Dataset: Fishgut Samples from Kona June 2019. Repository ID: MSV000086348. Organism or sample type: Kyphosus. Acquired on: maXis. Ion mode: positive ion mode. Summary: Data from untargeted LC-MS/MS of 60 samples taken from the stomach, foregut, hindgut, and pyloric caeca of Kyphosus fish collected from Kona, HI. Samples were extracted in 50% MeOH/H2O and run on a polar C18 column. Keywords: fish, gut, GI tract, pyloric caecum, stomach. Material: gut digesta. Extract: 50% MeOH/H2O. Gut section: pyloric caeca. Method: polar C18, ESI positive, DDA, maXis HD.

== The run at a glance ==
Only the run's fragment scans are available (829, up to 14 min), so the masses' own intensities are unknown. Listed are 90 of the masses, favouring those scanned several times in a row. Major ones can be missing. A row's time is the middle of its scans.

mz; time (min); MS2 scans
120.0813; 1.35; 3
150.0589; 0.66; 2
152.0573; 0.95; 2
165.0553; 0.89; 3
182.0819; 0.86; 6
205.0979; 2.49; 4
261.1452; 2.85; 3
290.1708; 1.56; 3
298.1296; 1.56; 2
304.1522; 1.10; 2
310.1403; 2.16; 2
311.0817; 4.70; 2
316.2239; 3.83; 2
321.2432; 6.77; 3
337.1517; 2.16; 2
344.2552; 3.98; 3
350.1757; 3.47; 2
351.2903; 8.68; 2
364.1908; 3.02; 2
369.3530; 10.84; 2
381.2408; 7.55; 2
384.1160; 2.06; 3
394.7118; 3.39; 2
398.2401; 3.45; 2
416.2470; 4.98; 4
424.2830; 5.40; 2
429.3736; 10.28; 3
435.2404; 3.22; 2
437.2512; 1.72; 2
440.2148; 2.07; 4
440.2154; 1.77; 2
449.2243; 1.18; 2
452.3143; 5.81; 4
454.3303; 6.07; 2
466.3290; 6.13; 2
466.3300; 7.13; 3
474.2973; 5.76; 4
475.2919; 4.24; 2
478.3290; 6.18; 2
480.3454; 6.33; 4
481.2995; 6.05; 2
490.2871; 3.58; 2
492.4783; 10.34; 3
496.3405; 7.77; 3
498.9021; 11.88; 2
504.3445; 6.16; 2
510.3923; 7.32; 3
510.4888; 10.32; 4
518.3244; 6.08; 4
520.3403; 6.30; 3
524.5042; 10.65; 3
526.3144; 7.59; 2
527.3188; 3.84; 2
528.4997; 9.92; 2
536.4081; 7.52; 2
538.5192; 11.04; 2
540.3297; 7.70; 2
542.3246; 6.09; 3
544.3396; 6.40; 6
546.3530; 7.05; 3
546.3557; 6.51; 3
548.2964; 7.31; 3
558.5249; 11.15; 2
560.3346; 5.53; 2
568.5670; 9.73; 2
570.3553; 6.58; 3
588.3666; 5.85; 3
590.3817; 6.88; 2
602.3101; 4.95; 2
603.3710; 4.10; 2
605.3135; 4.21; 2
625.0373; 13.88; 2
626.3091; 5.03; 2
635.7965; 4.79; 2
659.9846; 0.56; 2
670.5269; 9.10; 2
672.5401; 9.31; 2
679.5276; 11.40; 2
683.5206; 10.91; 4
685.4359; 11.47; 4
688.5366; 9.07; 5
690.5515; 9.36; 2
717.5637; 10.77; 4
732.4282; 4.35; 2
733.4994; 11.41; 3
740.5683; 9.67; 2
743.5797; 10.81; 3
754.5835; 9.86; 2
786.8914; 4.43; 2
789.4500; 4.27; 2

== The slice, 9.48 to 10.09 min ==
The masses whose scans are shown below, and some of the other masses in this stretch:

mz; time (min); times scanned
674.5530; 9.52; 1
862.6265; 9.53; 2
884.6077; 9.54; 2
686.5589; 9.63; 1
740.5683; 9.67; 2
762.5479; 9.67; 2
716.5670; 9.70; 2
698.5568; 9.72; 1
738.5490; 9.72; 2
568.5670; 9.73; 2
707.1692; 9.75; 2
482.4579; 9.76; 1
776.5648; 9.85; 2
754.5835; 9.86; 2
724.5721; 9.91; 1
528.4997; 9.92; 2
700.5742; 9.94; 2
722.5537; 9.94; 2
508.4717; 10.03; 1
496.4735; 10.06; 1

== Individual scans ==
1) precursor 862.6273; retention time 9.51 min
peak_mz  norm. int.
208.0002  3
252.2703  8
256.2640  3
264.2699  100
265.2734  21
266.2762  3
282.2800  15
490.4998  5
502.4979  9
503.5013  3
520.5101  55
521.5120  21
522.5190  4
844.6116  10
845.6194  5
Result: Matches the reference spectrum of Hex2Cer 18:1;O2/16:0: C46H87NO13, ion [M+H]+. Double-bond positions are not determined.
Annotated peaks: 520.5101 C34H66NO2+; 502.4979 C34H64NO+; 490.4998 C33H64NO+; 282.2800 C18H36NO+; 264.2699 C18H34N+; 256.2640 C16H34NO+; 252.2703 C17H34N+

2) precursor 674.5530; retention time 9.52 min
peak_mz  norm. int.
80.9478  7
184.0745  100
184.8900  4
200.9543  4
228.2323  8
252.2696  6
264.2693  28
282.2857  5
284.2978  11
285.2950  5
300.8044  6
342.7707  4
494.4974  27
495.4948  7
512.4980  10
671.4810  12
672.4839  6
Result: Candidate ion formulas, none certain: C38H77NO6P+ 0.15.

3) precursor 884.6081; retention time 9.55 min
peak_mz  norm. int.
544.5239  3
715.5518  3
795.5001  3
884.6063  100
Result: Appears at about the same time as scan 1, and the two masses fit one molecule, C46H87NO13, as [M+H]+ there and [M+Na]+ here. A weak lead: Hex2Cer 34:1;O2, C46H87NO13, [M+Na]+. This ion alone may not settle the call. (p = 0.67)

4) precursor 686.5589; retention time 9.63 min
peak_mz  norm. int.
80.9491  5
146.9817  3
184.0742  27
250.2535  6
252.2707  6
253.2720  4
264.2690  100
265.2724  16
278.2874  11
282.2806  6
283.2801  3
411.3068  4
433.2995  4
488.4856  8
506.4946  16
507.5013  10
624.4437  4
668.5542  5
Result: Level 3: HexCer 18:1;O2/15:0 | C39H75NO8 | [M+H]+.
Annotated peaks: 506.4946 C33H64NO2+; 488.4856 C33H62NO+; 282.2806 C18H36NO+; 264.2690 C18H34N+; 252.2707 C17H34N+; 250.2535 C17H32N+

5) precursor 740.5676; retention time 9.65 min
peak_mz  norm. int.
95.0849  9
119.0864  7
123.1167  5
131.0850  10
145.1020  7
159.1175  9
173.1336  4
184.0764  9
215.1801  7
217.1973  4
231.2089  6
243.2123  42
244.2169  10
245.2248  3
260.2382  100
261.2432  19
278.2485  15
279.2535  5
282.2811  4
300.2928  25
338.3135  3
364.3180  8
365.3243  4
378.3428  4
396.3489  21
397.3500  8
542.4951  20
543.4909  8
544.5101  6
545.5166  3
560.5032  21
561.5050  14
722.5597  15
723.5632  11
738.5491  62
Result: A weak lead: HexCer 36:3;O3, C42H77NO9, [M+H]+. (p = 0.71).
Annotated peaks: 723.5632 C42H77NO8+•; 722.5597 C42H76NO8+; 561.5050 C40H65O+; 544.5101 C36H66NO2+; 542.4951 C36H64NO2+; 396.3489 C24H46NO3+; 300.2928 C18H38NO2+; 278.2485 C18H32NO+; 260.2382 C18H30N+; 243.2123 C18H27+; 217.1973 C16H25+; 215.1801 C16H23+; 184.0764 C12H10NO+; 173.1336 C13H17+; 159.1175 C12H15+; 145.1020 C11H13+; 123.1167 C9H15+; 119.0864 C9H11+

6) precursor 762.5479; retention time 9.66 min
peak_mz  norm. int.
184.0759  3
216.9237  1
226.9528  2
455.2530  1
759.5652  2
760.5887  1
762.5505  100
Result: Appears at about the same time as scan 5, and together they fit one molecule, C42H77NO9, as [M+H]+ there and [M+Na]+ here. From this scan alone: Level 3: PC O-36:7 | C44H76NO7P | [M+H]+. Sum composition; the individual chains are not resolved.
Annotated peaks: 762.5505 C44H77NO7P+ (precursor); 184.0759 C12H10NO+

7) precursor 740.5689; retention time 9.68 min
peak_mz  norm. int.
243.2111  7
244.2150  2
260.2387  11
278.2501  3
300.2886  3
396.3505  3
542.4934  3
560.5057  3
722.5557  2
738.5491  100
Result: Ion formula C42H78NO9+; adduct and structure open.

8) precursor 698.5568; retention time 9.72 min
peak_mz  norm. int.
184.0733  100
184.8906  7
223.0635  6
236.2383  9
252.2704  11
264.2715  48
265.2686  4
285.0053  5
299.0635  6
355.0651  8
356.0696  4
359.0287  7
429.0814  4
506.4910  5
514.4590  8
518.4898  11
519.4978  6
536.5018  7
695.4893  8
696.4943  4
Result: Lipid: HexCer 18:1;O2/16:1 (C40H75NO8, [M+H]+).
Annotated peaks: 519.4978 C38H63+; 518.4898 C38H62+•; 252.2704 C17H34N+; 236.2383 C16H30N+

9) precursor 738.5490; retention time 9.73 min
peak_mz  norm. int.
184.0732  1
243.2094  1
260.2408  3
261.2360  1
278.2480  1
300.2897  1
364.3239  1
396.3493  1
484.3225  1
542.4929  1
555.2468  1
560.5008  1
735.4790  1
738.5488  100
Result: Best ion formula, uncertain: C42H77NO7P+. A better scan would help confirm this. (p = 0.68).
Annotated peaks: 738.5488 C42H77NO7P+ (precursor); 484.3225 C26H47NO5P+; 396.3493 C24H46NO3+; 364.3239 C23H42NO2+; 300.2897 C18H38NO2+; 278.2480 C18H32NO+; 184.0732 C5H15NO4P+

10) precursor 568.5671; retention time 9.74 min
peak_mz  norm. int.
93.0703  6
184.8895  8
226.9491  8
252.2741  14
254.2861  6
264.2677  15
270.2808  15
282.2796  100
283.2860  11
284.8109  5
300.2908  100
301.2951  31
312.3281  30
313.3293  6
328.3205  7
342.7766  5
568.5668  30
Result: Ion formula C36H74NO3+; adduct and structure open. (p = 0.92).
Annotated peaks: 568.5668 C36H74NO3+ (precursor); 328.3205 C20H42NO2+; 312.3281 C20H42NO+; 300.2908 C18H38NO2+; 282.2796 C18H36NO+; 270.2808 C17H36NO+; 254.2861 C17H36N+; 93.0703 C7H9+

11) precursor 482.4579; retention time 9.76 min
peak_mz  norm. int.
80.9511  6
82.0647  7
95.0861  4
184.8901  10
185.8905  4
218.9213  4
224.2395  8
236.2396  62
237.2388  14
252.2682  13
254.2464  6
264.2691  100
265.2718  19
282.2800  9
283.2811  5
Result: [M+H]+ of Cer 30:1;O2, C30H59NO3 (rule-based lipid annotation).
Annotated peaks: 282.2800 C18H36NO+; 264.2691 C18H34N+; 252.2682 C17H34N+; 236.2396 C16H30N+; 224.2395 C15H30N+; 82.0647 C5H8N+

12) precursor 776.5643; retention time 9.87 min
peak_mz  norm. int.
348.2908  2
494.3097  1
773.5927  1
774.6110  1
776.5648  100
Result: Probably HexCer 37:3;O3, C43H79NO9, as [M+Na]+. This ion alone may not settle the call. (p = 0.85).
Annotated peaks: 776.5648 C43H79NNaO9+ (precursor); 494.3097 C25H45NNaO7+

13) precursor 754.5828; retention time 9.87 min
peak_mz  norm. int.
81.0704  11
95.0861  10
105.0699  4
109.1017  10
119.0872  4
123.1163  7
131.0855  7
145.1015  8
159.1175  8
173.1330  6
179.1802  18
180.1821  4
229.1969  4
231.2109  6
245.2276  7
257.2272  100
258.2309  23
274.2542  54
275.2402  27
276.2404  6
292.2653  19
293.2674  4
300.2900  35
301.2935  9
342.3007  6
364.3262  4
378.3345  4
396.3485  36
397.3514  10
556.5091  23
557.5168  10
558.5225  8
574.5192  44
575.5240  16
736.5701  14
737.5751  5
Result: Appears at about the same time as scan 12, and together they fit one molecule, C43H79NO9, as [M+Na]+ there and [M+H]+ here. The ion is then C43H80NO9+.
Annotated peaks: 557.5168 C34H69O5+; 396.3485 C24H46NO3+; 342.3007 C20H40NO3+; 300.2900 C18H38NO2+; 292.2653 C19H34NO+; 274.2542 C19H32N+; 257.2272 C19H29+; 245.2276 C18H29+; 231.2109 C17H27+; 179.1802 C13H23+; 173.1330 C13H17+; 159.1175 C12H15+; 145.1015 C11H13+; 131.0855 C10H11+; 109.1017 C8H13+; 95.0861 C7H11+; 81.0704 C6H9+

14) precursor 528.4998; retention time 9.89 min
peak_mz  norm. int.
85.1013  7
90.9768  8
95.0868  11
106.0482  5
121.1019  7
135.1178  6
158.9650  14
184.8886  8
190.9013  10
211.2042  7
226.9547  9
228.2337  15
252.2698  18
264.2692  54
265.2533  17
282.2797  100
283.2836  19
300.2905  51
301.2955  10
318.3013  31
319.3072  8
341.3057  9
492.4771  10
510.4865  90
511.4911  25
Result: A weak lead: Cer 32:0;O3, C32H65NO4, [M+H]+. (p = 0.67).
Annotated peaks: 492.4771 C32H62NO2+; 341.3057 C21H41O3+; 318.3013 C18H40NO3+; 300.2905 C18H38NO2+; 282.2797 C18H36NO+; 265.2533 C18H33O+; 264.2692 C18H34N+; 252.2698 C17H34N+; 228.2337 C14H30NO+; 135.1178 C10H15+; 121.1019 C9H13+; 95.0868 C7H11+; 85.1013 C6H13+

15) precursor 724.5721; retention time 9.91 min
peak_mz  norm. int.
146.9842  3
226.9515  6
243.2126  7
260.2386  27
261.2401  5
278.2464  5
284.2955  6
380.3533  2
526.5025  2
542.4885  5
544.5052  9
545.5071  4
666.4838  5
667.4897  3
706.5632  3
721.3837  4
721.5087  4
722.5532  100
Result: Best ion formula, uncertain: C42H78NO8+.

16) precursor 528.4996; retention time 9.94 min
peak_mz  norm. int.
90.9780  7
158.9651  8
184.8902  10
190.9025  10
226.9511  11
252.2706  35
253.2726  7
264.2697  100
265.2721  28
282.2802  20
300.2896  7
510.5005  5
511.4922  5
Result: A weak lead: Cer 32:0;O3, C32H65NO4, [M+H]+. A better scan would help confirm this. (p = 0.63).
Annotated peaks: 300.2896 C18H38NO2+; 282.2802 C18H36NO+; 264.2697 C18H34N+; 252.2706 C17H34N+

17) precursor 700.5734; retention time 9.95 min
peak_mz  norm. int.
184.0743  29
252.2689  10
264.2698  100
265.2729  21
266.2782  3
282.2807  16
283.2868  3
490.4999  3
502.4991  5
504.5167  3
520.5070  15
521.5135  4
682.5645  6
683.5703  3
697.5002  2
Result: Lipid: HexCer 18:1;O2/16:0 (C40H77NO8, [M+H]+).
Annotated peaks: 682.5645 C40H76NO7+; 521.5135 C38H65+; 502.4991 C34H64NO+; 282.2807 C18H36NO+; 264.2698 C18H34N+; 252.2689 C17H34N+

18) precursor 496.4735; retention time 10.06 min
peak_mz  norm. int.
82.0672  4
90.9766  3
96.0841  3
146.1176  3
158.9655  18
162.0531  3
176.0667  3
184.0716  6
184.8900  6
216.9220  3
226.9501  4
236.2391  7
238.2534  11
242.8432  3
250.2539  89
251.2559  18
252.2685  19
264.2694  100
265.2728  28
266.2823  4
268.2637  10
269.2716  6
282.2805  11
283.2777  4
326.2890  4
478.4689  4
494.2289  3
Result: Level 3: Cer 31:1;O2 | C31H61NO3 | [M+H]+. Only the total of carbons and double bonds is known.
Annotated peaks: 282.2805 C18H36NO+; 268.2637 C17H34NO+; 264.2694 C18H34N+; 252.2685 C17H34N+; 250.2539 C17H32N+; 238.2534 C16H32N+; 236.2391 C16H30N+

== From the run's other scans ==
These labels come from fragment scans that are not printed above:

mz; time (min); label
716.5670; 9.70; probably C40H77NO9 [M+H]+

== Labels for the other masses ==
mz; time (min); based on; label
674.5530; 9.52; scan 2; unlabelled
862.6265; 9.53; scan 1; putatively Hex2Cer 18:1;O2/16:0, C46H87NO13 [M+H]+
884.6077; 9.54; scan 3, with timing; probably [M+Na]+ of the molecule that gives 862.6265 (putatively Hex2Cer 18:1;O2/16:0)
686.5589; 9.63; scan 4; HexCer 18:1;O2/15:0, C39H75NO8 [M+H]+
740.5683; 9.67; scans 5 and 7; tentatively HexCer 36:3;O3, C42H77NO9 [M+H]+
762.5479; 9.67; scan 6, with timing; PC O-36:7, C44H76NO7P [M+H]+, though it may just be [M+Na]+ of the molecule that gives 740.5683 (tentatively HexCer 36:3;O3)
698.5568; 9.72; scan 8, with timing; HexCer 18:1;O2/16:1, C40H75NO8 [M+H]+, though it may just be [M+H-H2O]+ of the molecule that gives 716.5670 (C40H77NO9)
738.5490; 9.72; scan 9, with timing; tentatively C42H77NO7P+, though it may just be [M+Na]+ of the molecule that gives 716.5670 (C40H77NO9)
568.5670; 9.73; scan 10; C36H74NO3+
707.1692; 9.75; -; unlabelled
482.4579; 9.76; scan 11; Cer 30:1;O2, C30H59NO3 [M+H]+
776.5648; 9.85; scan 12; likely HexCer 37:3;O3, C43H79NO9 [M+Na]+
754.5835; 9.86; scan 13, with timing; probably [M+H]+ of the molecule that gives 776.5648 (likely HexCer 37:3;O3)
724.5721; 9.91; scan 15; tentatively C42H78NO8+
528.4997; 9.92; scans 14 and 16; tentatively Cer 32:0;O3, C32H65NO4 [M+H]+
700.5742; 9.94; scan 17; HexCer 18:1;O2/16:0, C40H77NO8 [M+H]+
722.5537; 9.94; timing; probably [M+Na]+ of the molecule that gives 700.5742 (HexCer 18:1;O2/16:0)
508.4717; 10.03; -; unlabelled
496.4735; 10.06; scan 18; Cer 31:1;O2, C31H61NO3 [M+H]+

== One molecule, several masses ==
- At 9.53 min, 2 masses probably come from one molecule, putatively Hex2Cer 18:1;O2/16:0 (C46H87NO13): 862.6265 [M+H]+ and 884.6077 [M+Na]+.
- At 9.85 min, 2 masses probably come from one molecule, likely HexCer 37:3;O3 (C43H79NO9): 776.5648 [M+Na]+ and 754.5835 [M+H]+.
- At 9.94 min, 2 masses probably come from one molecule, HexCer 18:1;O2/16:0 (C40H77NO8): 700.5742 [M+H]+ and 722.5537 [M+Na]+.